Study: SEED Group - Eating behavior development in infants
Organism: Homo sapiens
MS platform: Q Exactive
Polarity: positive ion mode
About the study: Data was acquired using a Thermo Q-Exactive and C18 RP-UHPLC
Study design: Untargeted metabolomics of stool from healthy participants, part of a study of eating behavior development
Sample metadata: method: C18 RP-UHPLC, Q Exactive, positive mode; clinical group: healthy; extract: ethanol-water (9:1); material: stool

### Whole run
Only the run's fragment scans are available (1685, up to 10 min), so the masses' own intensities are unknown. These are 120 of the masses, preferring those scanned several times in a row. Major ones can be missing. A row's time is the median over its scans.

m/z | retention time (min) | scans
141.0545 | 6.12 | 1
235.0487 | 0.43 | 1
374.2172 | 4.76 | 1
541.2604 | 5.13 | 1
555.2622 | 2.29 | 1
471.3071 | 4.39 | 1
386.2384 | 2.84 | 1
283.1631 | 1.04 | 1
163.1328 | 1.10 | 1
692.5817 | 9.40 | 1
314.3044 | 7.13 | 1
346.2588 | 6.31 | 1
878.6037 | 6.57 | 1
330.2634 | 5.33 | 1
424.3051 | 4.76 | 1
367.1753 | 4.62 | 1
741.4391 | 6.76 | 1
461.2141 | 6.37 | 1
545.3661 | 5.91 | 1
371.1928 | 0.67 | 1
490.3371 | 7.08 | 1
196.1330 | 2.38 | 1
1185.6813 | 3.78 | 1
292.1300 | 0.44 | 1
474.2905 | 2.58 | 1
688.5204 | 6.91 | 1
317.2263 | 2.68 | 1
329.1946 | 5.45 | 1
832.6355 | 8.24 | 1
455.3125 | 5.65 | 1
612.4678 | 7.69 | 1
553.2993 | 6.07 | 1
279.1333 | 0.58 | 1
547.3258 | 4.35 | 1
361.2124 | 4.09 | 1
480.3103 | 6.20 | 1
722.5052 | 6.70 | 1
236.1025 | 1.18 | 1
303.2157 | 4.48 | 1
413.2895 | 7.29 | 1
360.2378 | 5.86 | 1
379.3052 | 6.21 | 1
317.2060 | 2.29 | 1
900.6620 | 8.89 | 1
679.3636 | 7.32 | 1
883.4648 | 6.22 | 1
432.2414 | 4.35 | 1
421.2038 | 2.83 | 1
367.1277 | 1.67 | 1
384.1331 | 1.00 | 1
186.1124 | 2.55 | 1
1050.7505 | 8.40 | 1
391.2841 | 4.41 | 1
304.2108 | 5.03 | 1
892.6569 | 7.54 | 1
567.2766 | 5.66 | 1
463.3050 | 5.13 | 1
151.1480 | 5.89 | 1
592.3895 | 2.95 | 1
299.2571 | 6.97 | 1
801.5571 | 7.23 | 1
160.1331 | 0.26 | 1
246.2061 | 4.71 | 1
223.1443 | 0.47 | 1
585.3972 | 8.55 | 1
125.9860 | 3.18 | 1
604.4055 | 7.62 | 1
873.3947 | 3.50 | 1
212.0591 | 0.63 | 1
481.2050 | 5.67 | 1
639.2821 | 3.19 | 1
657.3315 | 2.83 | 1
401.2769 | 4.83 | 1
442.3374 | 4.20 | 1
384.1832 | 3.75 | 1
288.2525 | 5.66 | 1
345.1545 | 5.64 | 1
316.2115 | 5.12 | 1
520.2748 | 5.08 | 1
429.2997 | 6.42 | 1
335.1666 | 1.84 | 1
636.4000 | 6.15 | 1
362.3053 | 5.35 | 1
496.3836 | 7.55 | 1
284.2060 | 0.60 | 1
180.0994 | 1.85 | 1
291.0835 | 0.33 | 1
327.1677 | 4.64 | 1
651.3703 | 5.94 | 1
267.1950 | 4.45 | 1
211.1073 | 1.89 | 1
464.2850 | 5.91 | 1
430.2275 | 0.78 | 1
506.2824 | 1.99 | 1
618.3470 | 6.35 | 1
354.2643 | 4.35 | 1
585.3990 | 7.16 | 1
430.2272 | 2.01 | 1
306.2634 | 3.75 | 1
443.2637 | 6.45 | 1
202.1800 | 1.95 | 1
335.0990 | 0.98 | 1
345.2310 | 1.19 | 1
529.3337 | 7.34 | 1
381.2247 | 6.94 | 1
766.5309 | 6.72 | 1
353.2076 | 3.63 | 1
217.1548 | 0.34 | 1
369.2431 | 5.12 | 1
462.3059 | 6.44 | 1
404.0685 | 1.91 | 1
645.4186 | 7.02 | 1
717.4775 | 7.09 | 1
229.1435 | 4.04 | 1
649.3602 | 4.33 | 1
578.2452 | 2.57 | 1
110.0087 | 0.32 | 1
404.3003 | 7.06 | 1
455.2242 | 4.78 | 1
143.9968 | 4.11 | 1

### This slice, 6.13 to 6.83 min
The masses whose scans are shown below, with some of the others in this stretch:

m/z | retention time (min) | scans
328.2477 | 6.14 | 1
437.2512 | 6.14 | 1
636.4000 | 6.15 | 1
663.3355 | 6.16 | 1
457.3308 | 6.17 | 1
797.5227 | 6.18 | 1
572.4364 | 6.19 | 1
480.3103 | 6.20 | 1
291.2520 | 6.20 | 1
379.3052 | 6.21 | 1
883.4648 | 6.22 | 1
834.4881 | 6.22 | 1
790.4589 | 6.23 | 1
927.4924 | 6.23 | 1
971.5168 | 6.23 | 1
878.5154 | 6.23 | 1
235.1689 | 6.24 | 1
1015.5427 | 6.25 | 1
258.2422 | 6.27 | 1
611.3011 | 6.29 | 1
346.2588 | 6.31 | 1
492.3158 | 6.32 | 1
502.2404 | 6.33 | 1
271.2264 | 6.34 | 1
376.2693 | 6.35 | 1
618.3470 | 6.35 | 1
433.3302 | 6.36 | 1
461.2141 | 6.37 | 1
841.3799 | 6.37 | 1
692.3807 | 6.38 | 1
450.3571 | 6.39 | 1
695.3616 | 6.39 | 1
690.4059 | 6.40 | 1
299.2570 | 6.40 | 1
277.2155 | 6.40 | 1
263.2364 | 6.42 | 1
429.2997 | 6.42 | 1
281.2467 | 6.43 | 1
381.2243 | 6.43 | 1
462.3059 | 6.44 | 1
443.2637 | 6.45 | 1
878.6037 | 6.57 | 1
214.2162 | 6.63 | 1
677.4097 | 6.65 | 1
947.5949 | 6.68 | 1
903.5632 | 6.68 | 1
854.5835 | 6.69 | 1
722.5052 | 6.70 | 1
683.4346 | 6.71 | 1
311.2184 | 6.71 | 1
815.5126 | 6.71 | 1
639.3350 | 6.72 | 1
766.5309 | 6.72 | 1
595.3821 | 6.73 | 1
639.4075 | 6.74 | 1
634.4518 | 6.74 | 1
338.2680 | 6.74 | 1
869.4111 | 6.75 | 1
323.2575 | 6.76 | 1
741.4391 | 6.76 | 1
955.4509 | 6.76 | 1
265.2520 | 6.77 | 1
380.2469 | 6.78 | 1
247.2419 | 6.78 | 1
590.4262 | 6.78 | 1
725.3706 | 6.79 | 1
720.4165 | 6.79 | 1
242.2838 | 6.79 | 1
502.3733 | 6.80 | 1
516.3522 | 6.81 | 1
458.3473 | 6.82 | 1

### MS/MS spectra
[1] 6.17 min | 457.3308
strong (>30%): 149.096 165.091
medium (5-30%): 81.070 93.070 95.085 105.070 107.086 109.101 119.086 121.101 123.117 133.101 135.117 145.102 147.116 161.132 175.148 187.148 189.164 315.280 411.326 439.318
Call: C29H45O4+; most likely C29H44O4 as [M+H]+. No structure assigned. Likely class: Prenol lipids. This scan alone may not settle the call.
Peak formulas, by exact mass: 411.326: C28H43O2+ (loss of CH2O2); 189.164: C14H21+; 187.148: C14H19+; 175.148: C13H19+; 165.091: C10H13O2+; 161.132: C12H17+; 149.096: C10H13O+; 147.116: C11H15+; 145.102: C11H13+; 135.117: C10H15+; 133.101: C10H13+; 123.117: C9H15+; 121.101: C9H13+; 119.086: C9H11+; 109.101: C8H13+; 107.086: C8H11+; 105.070: C8H9+; 95.085: C7H11+; 93.070: C7H9+; 81.070: C6H9+
Candidates for C29H44O4 [M+H]+, with the chance of each: CC(=CCCC(C)=CCCC1(C)CCc2c(C)c(O)c(C)c(C)c2O1)CCC=C(CO)CO, p=0.13; CC(=CCCC1(C)CCc2c(C)c(O)c(C)c(C)c2O1)CCC=C(C)CCCC(C)C(=O)O (in silico), p=0.04; other, p=0.83

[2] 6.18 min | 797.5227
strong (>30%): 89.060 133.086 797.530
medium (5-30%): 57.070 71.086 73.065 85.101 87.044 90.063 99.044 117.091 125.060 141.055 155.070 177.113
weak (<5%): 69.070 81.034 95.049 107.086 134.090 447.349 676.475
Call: Fragments with one fitting formula: 141.055 C7H9O3+, 133.086 C6H13O3+, 125.060 C7H9O2+, 117.091 C6H13O2+, 99.044 C5H7O2+, 89.060 C4H9O2+, 87.044 C4H7O2+, 85.101 C6H13+, 73.065 C4H9O+, 71.086 C5H11+, 57.070 C4H9+. Often a marker: 133.086 (polyethylene glycol unit), 89.060 (polyethylene glycol unit); isomers are possible.

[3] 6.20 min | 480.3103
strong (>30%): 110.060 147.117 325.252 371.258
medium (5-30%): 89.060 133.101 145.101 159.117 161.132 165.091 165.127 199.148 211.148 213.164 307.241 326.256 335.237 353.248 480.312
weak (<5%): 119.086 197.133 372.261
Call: C30H42NO4+; most likely C30H41NO4 as [M+H]+. No structure assigned.
Peak formulas, by exact mass: 480.312: C30H42NO4+ (precursor); 371.258: C24H35O3+; 353.248: C24H33O2+; 335.237: C24H31O+; 325.252: C23H33O+; 307.241: C23H31+; 213.164: C16H21+; 211.148: C16H19+; 199.148: C15H19+; 197.133: C15H17+; 165.127: C11H17O+; 165.091: C10H13O2+; 161.132: C12H17+; 159.117: C12H15+; 147.117: C11H15+; 145.101: C11H13+; 133.101: C10H13+; 119.086: C9H11+; 110.060: C6H8NO+
Candidates for C30H41NO4 [M+H]+, with the chance of each: CC(CCC(=O)Nc1ccc(O)cc1)C1CCC2C3CCC4CC(=O)CCC4(C)C3CC(=O)C12C (in silico), p=0.09; CC(CCC(=O)Nc1ccccc1O)C1CCC2C3CCC4CC(=O)CCC4(C)C3CC(=O)C12C (in silico), p=0.06; other, p=0.85

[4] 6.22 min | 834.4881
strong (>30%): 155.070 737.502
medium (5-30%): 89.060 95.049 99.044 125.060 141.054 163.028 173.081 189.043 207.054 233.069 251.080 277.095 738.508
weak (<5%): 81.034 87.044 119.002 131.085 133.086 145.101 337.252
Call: Fragments with one fitting formula: 125.060 C7H9O2+, 89.060 C4H9O2+.

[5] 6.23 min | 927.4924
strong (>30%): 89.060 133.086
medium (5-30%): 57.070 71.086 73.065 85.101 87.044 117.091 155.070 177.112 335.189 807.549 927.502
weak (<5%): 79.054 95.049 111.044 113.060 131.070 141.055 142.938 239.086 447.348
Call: Fragments with one fitting formula: 155.070 C8H11O3+, 117.091 C6H13O2+, 89.060 C4H9O2+, 87.044 C4H7O2+, 85.101 C6H13+, 73.065 C4H9O+, 71.086 C5H11+, 57.070 C4H9+. Often a marker: 89.060 (polyethylene glycol unit); isomers are possible.

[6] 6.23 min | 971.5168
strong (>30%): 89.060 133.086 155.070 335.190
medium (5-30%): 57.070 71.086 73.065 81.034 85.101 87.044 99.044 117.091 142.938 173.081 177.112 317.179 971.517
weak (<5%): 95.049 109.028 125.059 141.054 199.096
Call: Fragments with one fitting formula: 155.070 C8H11O3+, 117.091 C6H13O2+, 99.044 C5H7O2+, 89.060 C4H9O2+, 87.044 C4H7O2+, 85.101 C6H13+, 81.034 C5H5O+, 73.065 C4H9O+, 71.086 C5H11+, 57.070 C4H9+. Often a marker: 89.060 (polyethylene glycol unit); isomers are possible.

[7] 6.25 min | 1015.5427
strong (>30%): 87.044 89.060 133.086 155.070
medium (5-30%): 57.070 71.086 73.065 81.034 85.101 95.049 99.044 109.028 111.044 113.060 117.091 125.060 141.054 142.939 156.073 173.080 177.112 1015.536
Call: Fragments with one fitting formula: 155.070 C8H11O3+, 125.060 C7H9O2+, 89.060 C4H9O2+, 87.044 C4H7O2+, 85.101 C6H13+, 73.065 C4H9O+, 71.086 C5H11+, 57.070 C4H9+. Often a marker: 89.060 (polyethylene glycol unit); isomers are possible.

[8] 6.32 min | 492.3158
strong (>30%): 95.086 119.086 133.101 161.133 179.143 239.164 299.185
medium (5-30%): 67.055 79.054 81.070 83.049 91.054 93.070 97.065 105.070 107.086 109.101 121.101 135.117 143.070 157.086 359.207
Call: C24H46NO9+; most likely C24H42O9 as [M+NH4]+. No structure assigned.
Peak formulas, by exact mass: 359.207: C18H31O7+; 299.185: C16H27O5+; 239.164: C14H23O3+; 179.143: C12H19O+; 161.133: C12H17+; 157.086: C8H13O3+; 143.070: C7H11O3+; 135.117: C10H15+; 133.101: C10H13+; 121.101: C9H13+; 119.086: C9H11+; 109.101: C8H13+; 107.086: C8H11+; 105.070: C8H9+; 97.065: C6H9O+; 95.086: C7H11+; 93.070: C7H9+; 91.054: C7H7+; 83.049: C5H7O+; 81.070: C6H9+; 79.054: C6H7+; 67.055: C5H7+

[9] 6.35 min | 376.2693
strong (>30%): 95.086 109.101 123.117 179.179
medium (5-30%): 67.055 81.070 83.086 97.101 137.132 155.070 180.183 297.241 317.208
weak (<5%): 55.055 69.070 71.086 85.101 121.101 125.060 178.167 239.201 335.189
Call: C19H38NO6+; most likely C19H34O6 as [M+NH4]+. No structure assigned.
Peak formulas, by exact mass: 297.241: C18H33O3+ (loss of CH5NO3); 239.201: C15H27O2+; 179.179: C13H23+; 155.070: C8H11O3+; 137.132: C10H17+; 123.117: C9H15+; 109.101: C8H13+; 97.101: C7H13+; 95.086: C7H11+; 83.086: C6H11+; 81.070: C6H9+; 69.070: C5H9+; 67.055: C5H7+; 55.055: C4H7+
Candidates for C19H34O6 [M+NH4]+, with the chance of each: (8,10-diacetyloxy-5,7,9-trimethyldecyl) acetate, CC(=O)OCCCCC(C)CC(C)C(OC(C)=O)C(C)COC(C)=O, p=0.08; 2,2-bis(acetyloxymethyl)undecyl acetate, CCCCCCCCCC(COC(C)=O)(COC(C)=O)COC(C)=O, p=0.06; CCCCCCCCCCC(OC(C)=O)C(COC(C)=O)OC(C)=O (in silico), p=0.03; other, p=0.83

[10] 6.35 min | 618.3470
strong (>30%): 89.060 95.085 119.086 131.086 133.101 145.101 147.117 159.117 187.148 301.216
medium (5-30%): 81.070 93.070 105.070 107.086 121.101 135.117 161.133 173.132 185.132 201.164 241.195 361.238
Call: Candidate ion formulas, none certain: C30H52NO12+, score 0.54. If C30H52NO12+: peaks explained: 361.238 C22H33O4+, 301.216 C20H29O2+, 241.195 C18H25+, 201.164 C15H21+, 187.148 C14H19+, 185.132 C14H17+, 173.132 C13H17+, 161.133 C12H17+, 159.117 C12H15+, 147.117 C11H15+, 145.101 C11H13+, 135.117 C10H15+, 133.101 C10H13+, 131.086 C10H11+, 121.101 C9H13+, 119.086 C9H11+, 107.086 C8H11+, 105.070 C8H9+, 95.085 C7H11+, 93.070 C7H9+, 89.060 C4H9O2+, 81.070 C6H9+.

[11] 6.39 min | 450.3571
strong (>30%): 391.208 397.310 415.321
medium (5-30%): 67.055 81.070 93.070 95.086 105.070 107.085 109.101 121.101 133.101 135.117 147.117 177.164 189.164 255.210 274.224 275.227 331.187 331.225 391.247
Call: C27H48NO4+; most likely C27H44O4 as [M+NH4]+. No structure assigned. Likely class: Steroids and steroid derivatives.
Peak formulas, by exact mass: 415.321: C27H43O3+ (loss of H2O + NH3); 397.310: C27H41O2+ (loss of 2 H2O + NH3); 189.164: C14H21+; 177.164: C13H21+; 147.117: C11H15+; 135.117: C10H15+; 133.101: C10H13+; 121.101: C9H13+; 109.101: C8H13+; 107.085: C8H11+; 105.070: C8H9+; 95.086: C7H11+; 93.070: C7H9+; 81.070: C6H9+; 67.055: C5H7+
Candidates for C27H44O4 [M+NH4]+, with the chance of each: 3beta,7alpha-Dihydroxy-5-cholestenoate, CC(CCCC(C)C1CCC2C3C(O)C=C4CC(O)CCC4(C)C3CCC12C)C(=O)O, p=0.17; CC(CCCC(C)C1CCC2C3=CCC4CC(O)CCC4(C)C3CC(O)C21C)C(=O)O (in silico), p=0.03; other, p=0.80

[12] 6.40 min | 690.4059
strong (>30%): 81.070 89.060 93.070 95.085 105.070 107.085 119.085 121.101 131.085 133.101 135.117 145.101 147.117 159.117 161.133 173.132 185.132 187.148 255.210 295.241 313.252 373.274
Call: C34H60NO13+; most likely C34H56O13 as [M+NH4]+. No structure assigned.
Peak formulas, by exact mass: 373.274: C24H37O3+; 313.252: C22H33O+; 295.241: C22H31+; 255.210: C19H27+; 187.148: C14H19+; 185.132: C14H17+; 173.132: C13H17+; 161.133: C12H17+; 159.117: C12H15+; 147.117: C11H15+; 145.101: C11H13+; 135.117: C10H15+; 133.101: C10H13+; 131.085: C10H11+; 121.101: C9H13+; 119.085: C9H11+; 107.085: C8H11+; 105.070: C8H9+; 95.085: C7H11+; 93.070: C7H9+; 89.060: C4H9O2+; 81.070: C6H9+

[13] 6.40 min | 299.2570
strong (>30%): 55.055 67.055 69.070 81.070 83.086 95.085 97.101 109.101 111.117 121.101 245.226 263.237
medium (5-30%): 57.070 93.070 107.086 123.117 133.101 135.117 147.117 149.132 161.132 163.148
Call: The ion is C18H35O3+.
Peak formulas, by exact mass: 263.237: C18H31O+ (loss of 2 H2O); 245.226: C18H29+ (loss of 3 H2O); 163.148: C12H19+; 161.132: C12H17+; 149.132: C11H17+; 147.117: C11H15+; 135.117: C10H15+; 133.101: C10H13+; 123.117: C9H15+; 121.101: C9H13+; 111.117: C8H15+; 109.101: C8H13+; 107.086: C8H11+; 97.101: C7H13+; 95.085: C7H11+; 93.070: C7H9+; 83.086: C6H11+; 81.070: C6H9+; 69.070: C5H9+; 67.055: C5H7+; 57.070: C4H9+; 55.055: C4H7+

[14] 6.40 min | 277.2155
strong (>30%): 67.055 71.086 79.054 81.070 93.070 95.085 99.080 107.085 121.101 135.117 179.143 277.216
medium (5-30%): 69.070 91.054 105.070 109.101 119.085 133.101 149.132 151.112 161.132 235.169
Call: The ion is C18H29O2+.
Peak formulas, by exact mass: 277.216: C18H29O2+ (precursor); 235.169: C15H23O2+ (loss of C3H6); 179.143: C12H19O+ (loss of C6H10O); 161.132: C12H17+; 151.112: C10H15O+; 149.132: C11H17+; 135.117: C10H15+; 133.101: C10H13+; 121.101: C9H13+; 119.085: C9H11+; 109.101: C8H13+; 107.085: C8H11+; 105.070: C8H9+; 99.080: C6H11O+; 95.085: C7H11+; 93.070: C7H9+; 91.054: C7H7+; 81.070: C6H9+; 79.054: C6H7+; 71.086: C5H11+; 69.070: C5H9+; 67.055: C5H7+

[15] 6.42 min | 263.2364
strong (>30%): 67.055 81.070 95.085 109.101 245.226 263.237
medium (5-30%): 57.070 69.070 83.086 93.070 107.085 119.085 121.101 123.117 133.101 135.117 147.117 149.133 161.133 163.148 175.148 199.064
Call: The ion is C18H31O+. Likely class: Fatty Acyls.
Peak formulas, by exact mass: 263.237: C18H31O+ (precursor); 245.226: C18H29+ (loss of H2O); 175.148: C13H19+ (loss of C5H12O); 163.148: C12H19+; 161.133: C12H17+; 149.133: C11H17+; 147.117: C11H15+; 135.117: C10H15+; 133.101: C10H13+; 123.117: C9H15+; 121.101: C9H13+; 119.085: C9H11+; 109.101: C8H13+; 107.085: C8H11+; 95.085: C7H11+; 93.070: C7H9+; 83.086: C6H11+; 81.070: C6H9+; 69.070: C5H9+; 67.055: C5H7+; 57.070: C4H9+

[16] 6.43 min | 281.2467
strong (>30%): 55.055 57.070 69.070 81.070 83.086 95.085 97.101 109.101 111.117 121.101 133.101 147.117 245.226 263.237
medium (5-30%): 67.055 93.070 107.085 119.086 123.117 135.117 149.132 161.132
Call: The ion is C18H33O2+. Likely class: Fatty Acyls.
Peak formulas, by exact mass: 263.237: C18H31O+ (loss of H2O); 245.226: C18H29+ (loss of 2 H2O); 149.132: C11H17+; 147.117: C11H15+; 135.117: C10H15+; 133.101: C10H13+; 123.117: C9H15+; 121.101: C9H13+; 119.086: C9H11+; 111.117: C8H15+; 109.101: C8H13+; 107.085: C8H11+; 97.101: C7H13+; 95.085: C7H11+; 93.070: C7H9+; 83.086: C6H11+; 81.070: C6H9+; 69.070: C5H9+; 67.055: C5H7+; 57.070: C4H9+; 55.055: C4H7+

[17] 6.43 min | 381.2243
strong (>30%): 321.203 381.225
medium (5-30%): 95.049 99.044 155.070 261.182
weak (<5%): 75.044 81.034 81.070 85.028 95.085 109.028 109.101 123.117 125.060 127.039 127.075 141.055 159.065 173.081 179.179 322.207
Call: Elutes with scan 9, and together they fit one molecule, C19H34O6, as [M+NH4]+ there and [M+Na]+ here. That would make the ion C19H34NaO6+.
Peak formulas, by exact mass: 381.225: C19H34NaO6+ (precursor); 321.203: C17H30NaO4+ (loss of C2H4O2); 261.182: C15H26NaO2+; 155.070: C8H11O3+; 141.055: C7H9O3+; 127.075: C7H11O2+; 125.060: C7H9O2+; 99.044: C5H7O2+; 95.085: C7H11+; 95.049: C6H7O+; 85.028: C4H5O2+; 75.044: C3H7O2+

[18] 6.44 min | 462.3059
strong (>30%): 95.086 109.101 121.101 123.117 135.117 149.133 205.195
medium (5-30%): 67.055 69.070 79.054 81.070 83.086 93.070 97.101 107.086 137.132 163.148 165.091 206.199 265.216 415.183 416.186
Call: C23H44NO8+; most likely C23H40O8 as [M+NH4]+. No structure assigned. Likely class: Carboxylic acids and derivatives.
Peak formulas, by exact mass: 265.216: C17H29O2+; 205.195: C15H25+; 165.091: C10H13O2+; 163.148: C12H19+; 149.133: C11H17+; 137.132: C10H17+; 135.117: C10H15+; 123.117: C9H15+; 121.101: C9H13+; 109.101: C8H13+; 107.086: C8H11+; 97.101: C7H13+; 95.086: C7H11+; 93.070: C7H9+; 83.086: C6H11+; 81.070: C6H9+; 79.054: C6H7+; 69.070: C5H9+; 67.055: C5H7+

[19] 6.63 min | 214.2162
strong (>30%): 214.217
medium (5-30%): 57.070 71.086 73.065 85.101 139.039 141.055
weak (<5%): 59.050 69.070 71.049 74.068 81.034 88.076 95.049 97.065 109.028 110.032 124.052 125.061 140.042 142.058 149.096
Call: The ion is C13H28NO+.
Peak formulas, by exact mass: 214.217: C13H28NO+ (precursor); 97.065: C6H9O+; 85.101: C6H13+; 73.065: C4H9O+; 71.086: C5H11+; 57.070: C4H9+

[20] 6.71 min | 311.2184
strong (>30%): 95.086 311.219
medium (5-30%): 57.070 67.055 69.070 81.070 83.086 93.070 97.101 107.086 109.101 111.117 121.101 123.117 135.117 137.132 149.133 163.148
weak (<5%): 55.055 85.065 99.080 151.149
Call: Candidate ion formulas, none certain: C16H32NaO4+, score 0.09. Fragments with one fitting formula: 111.117 C8H15+, 109.101 C8H13+, 107.086 C8H11+, 97.101 C7H13+, 95.086 C7H11+, 93.070 C7H9+, 85.065 C5H9O+, 83.086 C6H11+, 81.070 C6H9+, 69.070 C5H9+, 67.055 C5H7+, 57.070 C4H9+, 55.055 C4H7+.

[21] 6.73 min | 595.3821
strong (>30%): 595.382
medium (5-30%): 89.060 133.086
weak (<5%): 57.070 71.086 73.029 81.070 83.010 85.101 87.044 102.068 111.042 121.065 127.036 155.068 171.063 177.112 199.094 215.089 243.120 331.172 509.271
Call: C31H56NaO9+; most likely C31H56O9 as [M+Na]+. No structure assigned. Likely class: Benzene and substituted derivatives.
Peak formulas, by exact mass: 595.382: C31H56NaO9+ (precursor); 509.271: C25H42NaO9+ (loss of C6H14); 331.172: C14H28NaO7+; 243.120: C10H20NaO5+; 215.089: C8H16NaO5+; 199.094: C8H16NaO4+; 171.063: C6H12NaO4+; 155.068: C6H12NaO3+; 127.036: C4H8NaO3+; 121.065: C8H9O+; 111.042: C4H8NaO2+; 87.044: C4H7O2+; 85.101: C6H13+; 83.010: C2H4NaO2+; 81.070: C6H9+; 73.029: C3H5O2+; 71.086: C5H11+; 57.070: C4H9+
Candidates for C31H56O9 [M+Na]+, with the chance of each: CCCCCCC(C)(C)c1ccc(OCCOCCOCCOCCOCCOCCOCCOCCO)cc1, p=0.20; CCCCCCCCCc1ccc(OCCOCCOCCOCCOCCOCCOCCOCCO)cc1, p=0.07; other, p=0.73

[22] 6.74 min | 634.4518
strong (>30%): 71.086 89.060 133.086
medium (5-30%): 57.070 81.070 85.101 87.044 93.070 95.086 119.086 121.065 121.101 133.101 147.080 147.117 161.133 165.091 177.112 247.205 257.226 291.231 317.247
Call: [M+NH4]+ of C33H60O10. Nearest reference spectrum Nonoxynol-9, C(COCCOCCOCCOc1ccc(CCCCCCCCC)cc1)OCCOCCOCCOCCOCCO; the fit is partial, so an isomer is as likely. Compound class: Benzenoids > Phenol ethers.
Peak formulas, by exact mass: 291.231: C19H31O2+; 247.205: C17H27O+; 177.112: C8H17O4+; 165.091: C10H13O2+; 147.080: C10H11O+; 133.086: C6H13O3+; 121.065: C8H9O+; 119.086: C9H11+; 93.070: C7H9+; 89.060: C4H9O2+; 87.044: C4H7O2+; 85.101: C6H13+; 71.086: C5H11+; 57.070: C4H9+

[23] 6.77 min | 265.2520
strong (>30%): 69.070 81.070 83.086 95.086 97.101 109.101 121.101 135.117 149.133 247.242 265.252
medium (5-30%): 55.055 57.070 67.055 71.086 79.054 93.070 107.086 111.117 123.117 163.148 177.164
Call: The ion is C18H33O+. Likely class: Fatty Acyls.
Peak formulas, by exact mass: 265.252: C18H33O+ (precursor); 247.242: C18H31+ (loss of H2O); 177.164: C13H21+ (loss of C5H12O); 163.148: C12H19+; 149.133: C11H17+; 135.117: C10H15+; 123.117: C9H15+; 121.101: C9H13+; 111.117: C8H15+; 109.101: C8H13+; 107.086: C8H11+; 97.101: C7H13+; 95.086: C7H11+; 93.070: C7H9+; 83.086: C6H11+; 81.070: C6H9+; 79.054: C6H7+; 71.086: C5H11+; 69.070: C5H9+; 67.055: C5H7+; 57.070: C4H9+; 55.055: C4H7+

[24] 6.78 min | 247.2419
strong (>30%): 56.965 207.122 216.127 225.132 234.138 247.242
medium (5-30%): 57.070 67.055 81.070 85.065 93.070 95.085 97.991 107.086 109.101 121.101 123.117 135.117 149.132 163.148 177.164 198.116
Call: Tentative composition C18H31+. Much of the strong signal is not assigned to this ion.

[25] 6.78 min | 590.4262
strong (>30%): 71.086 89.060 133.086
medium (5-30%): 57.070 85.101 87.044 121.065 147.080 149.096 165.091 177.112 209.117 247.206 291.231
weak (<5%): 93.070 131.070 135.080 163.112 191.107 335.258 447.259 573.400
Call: Appears at about the same time as scan 21, and the two masses fit one molecule, C31H56O9, as [M+Na]+ there and [M+NH4]+ here. Tentatively CCCCCCCCCc1ccc(OCCOCCOCCOCCOCCOCCOCCOCCO)cc1 or a related isomer (C31H56O9, [M+NH4]+). Likely class: Phenol ethers.
Peak formulas, by exact mass: 291.231: C19H31O2+; 247.206: C17H27O+; 209.117: C12H17O3+; 165.091: C10H13O2+; 149.096: C10H13O+; 147.080: C10H11O+; 131.070: C6H11O3+; 121.065: C8H9O+; 87.044: C4H7O2+; 85.101: C6H13+; 71.086: C5H11+; 57.070: C4H9+
Candidates for C31H56O9 [M+NH4]+, with the chance of each: CCCCCCCCCc1ccc(OCCOCCOCCOCCOCCOCCOCCOCCO)cc1, p=0.30; CCCCCCC(C)(C)c1ccc(OCCOCCOCCOCCOCCOCCOCCOCCO)cc1, p=0.20; other, p=0.50

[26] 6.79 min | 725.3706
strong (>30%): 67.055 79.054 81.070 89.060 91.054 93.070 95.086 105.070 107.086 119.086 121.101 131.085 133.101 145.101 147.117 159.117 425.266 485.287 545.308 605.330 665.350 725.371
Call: C37H57O14+ fits the precursor's mass; [M+H]+ of C37H56O14. Structure not assigned.
Peak formulas, by exact mass: 725.371: C37H57O14+ (precursor); 665.350: C35H53O12+ (loss of C2H4O2); 605.330: C33H49O10+; 159.117: C12H15+; 147.117: C11H15+; 145.101: C11H13+; 133.101: C10H13+; 131.085: C10H11+; 121.101: C9H13+; 119.086: C9H11+; 107.086: C8H11+; 105.070: C8H9+; 95.086: C7H11+; 93.070: C7H9+; 91.054: C7H7+; 89.060: C4H9O2+; 81.070: C6H9+; 79.054: C6H7+; 67.055: C5H7+

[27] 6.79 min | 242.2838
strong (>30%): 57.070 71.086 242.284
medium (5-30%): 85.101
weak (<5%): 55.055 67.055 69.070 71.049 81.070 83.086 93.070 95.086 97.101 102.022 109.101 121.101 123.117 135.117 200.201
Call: The ion is C16H36N+. Likely class: Organonitrogen compounds.
Peak formulas, by exact mass: 242.284: C16H36N+ (precursor); 85.101: C6H13+; 71.086: C5H11+; 69.070: C5H9+; 57.070: C4H9+

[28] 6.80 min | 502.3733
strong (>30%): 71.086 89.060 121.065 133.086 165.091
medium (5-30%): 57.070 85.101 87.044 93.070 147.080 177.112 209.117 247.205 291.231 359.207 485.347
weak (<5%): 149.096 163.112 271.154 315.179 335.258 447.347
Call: The ion is C27H52NO7+. Likely class: Benzene and substituted derivatives.
Peak formulas, by exact mass: 485.347: C27H49O7+ (loss of NH3); 359.207: C18H31O7+; 247.205: C17H27O+; 209.117: C12H17O3+; 165.091: C10H13O2+; 147.080: C10H11O+; 121.065: C8H9O+; 93.070: C7H9+; 87.044: C4H7O2+; 85.101: C6H13+; 71.086: C5H11+; 57.070: C4H9+

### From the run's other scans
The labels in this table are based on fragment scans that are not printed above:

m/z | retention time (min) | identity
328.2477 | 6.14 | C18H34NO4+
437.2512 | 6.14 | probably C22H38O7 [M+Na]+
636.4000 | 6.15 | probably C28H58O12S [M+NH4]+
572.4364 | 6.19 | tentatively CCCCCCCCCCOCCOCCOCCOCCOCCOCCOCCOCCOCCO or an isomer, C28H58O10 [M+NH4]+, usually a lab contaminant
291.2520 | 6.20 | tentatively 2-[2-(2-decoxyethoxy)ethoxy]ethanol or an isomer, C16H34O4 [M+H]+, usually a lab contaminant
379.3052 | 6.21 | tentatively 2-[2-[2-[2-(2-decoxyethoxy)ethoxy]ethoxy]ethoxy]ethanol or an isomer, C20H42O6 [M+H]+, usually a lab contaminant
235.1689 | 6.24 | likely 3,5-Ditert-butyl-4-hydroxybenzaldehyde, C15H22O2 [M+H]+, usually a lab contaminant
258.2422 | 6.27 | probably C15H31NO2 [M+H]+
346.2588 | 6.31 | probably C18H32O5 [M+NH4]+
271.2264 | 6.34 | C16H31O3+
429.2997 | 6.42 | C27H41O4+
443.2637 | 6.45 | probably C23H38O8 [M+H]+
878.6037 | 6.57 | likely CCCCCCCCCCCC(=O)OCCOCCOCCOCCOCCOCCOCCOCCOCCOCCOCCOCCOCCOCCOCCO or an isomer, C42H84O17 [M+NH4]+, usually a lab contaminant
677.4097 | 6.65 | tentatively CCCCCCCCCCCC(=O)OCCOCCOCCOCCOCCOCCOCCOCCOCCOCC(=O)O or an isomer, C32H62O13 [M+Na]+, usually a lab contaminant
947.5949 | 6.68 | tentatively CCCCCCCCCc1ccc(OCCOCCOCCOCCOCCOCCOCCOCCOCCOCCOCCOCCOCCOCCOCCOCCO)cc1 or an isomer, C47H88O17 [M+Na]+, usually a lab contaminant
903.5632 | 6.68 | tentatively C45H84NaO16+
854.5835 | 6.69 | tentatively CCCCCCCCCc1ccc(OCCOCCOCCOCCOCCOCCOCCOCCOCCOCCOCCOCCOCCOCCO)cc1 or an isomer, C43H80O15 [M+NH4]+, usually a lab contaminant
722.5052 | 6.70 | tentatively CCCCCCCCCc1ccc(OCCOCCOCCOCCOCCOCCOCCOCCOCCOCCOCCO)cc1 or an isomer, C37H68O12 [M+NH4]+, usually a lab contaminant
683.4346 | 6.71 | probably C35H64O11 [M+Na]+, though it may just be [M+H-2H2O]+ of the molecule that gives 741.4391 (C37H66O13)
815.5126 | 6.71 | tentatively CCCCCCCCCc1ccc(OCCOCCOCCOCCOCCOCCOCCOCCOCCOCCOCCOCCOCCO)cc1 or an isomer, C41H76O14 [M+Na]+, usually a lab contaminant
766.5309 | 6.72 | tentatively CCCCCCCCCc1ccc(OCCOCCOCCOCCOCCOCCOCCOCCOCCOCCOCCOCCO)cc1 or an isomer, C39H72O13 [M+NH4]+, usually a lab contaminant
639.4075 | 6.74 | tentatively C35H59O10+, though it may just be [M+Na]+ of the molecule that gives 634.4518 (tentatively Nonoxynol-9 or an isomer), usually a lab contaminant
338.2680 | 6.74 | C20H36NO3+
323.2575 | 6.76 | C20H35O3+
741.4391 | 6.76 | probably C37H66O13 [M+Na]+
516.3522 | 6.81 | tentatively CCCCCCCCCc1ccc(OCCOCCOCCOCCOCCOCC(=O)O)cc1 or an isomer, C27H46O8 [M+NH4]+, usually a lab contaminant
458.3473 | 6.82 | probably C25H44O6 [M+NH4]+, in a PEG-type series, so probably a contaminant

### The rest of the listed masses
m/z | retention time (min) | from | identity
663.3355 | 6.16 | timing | probably [M+2Na-H]+ of the molecule that gives 636.4000 (C28H58O12S)
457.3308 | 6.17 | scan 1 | probably C29H44O4 [M+H]+
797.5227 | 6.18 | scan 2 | unlabelled
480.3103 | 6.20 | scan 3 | probably C30H41NO4 [M+H]+
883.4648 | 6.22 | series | probably a PEG-type polymer or detergent, in a series with steps of C2H4O
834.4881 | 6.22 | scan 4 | unlabelled
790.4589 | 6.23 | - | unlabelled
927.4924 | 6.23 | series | probably a PEG-type polymer or detergent, in a series with steps of C2H4O
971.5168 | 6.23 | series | probably a PEG-type polymer or detergent, in a series with steps of C2H4O
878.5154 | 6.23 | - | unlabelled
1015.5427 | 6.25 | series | probably a PEG-type polymer or detergent, in a series with steps of C2H4O
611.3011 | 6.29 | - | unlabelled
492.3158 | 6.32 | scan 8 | probably C24H42O9 [M+NH4]+
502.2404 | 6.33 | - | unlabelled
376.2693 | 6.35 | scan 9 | probably C19H34O6 [M+NH4]+
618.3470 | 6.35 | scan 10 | unlabelled
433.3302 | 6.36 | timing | probably [M+H]+ of the molecule that gives 450.3571 (C27H44O4)
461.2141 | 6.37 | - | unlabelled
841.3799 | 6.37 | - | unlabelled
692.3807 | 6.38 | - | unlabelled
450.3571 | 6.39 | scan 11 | probably C27H44O4 [M+NH4]+
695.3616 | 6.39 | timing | probably [M+Na]+ of the molecule that gives 690.4059 (C34H56O13)
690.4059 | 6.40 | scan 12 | probably C34H56O13 [M+NH4]+
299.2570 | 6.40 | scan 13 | C18H35O3+
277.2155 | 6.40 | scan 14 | C18H29O2+
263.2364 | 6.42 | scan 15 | C18H31O+
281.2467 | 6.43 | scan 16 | C18H33O2+
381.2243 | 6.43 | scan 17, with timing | probably [M+Na]+ of the molecule that gives 376.2693 (C19H34O6)
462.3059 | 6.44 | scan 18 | probably C23H40O8 [M+NH4]+
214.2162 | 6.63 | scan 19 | C13H28NO+
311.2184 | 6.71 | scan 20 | unlabelled
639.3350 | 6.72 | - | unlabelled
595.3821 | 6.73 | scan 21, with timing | probably [M+Na]+ of the molecule that gives 590.4262 (tentatively CCCCCCCCCc1ccc(OCCOCCOCCOCCOCCOCCOCCOCCO)cc1 or an isomer), usually a lab contaminant
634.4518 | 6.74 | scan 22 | tentatively Nonoxynol-9 or an isomer, C33H60O10 [M+NH4]+, usually a lab contaminant
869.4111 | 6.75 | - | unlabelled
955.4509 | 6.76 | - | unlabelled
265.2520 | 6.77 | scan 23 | C18H33O+
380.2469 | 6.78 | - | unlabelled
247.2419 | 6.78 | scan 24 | tentatively C18H31+ (the spectrum may be mixed)
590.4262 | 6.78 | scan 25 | tentatively CCCCCCCCCc1ccc(OCCOCCOCCOCCOCCOCCOCCOCCO)cc1 or an isomer, C31H56O9 [M+NH4]+, usually a lab contaminant
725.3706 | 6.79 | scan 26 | probably C37H56O14 [M+H]+
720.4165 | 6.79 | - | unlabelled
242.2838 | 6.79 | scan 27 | C16H36N+
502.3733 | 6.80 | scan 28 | C27H52NO7+, in a PEG-type series, so probably a contaminant

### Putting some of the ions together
- At 6.15 min, 2 masses probably come from one molecule, C28H58O12S: 636.4000 [M+NH4]+ and 663.3355 [M+2Na-H]+.
- At 6.35 min, 2 masses probably come from one molecule, C19H34O6: 376.2693 [M+NH4]+ and 381.2243 [M+Na]+.
- At 6.39 min, 2 masses probably come from one molecule, C27H44O4: 450.3571 [M+NH4]+ and 433.3302 [M+H]+.
- At 6.40 min, 2 masses probably come from one molecule, C34H56O13: 690.4059 [M+NH4]+ and 695.3616 [M+Na]+.
- At 6.78 min, 2 masses probably come from one molecule, tentatively CCCCCCCCCc1ccc(OCCOCCOCCOCCOCCOCCOCCOCCO)cc1 or an isomer (C31H56O9), usually a lab contaminant: 590.4262 [M+NH4]+ and 595.3821 [M+Na]+.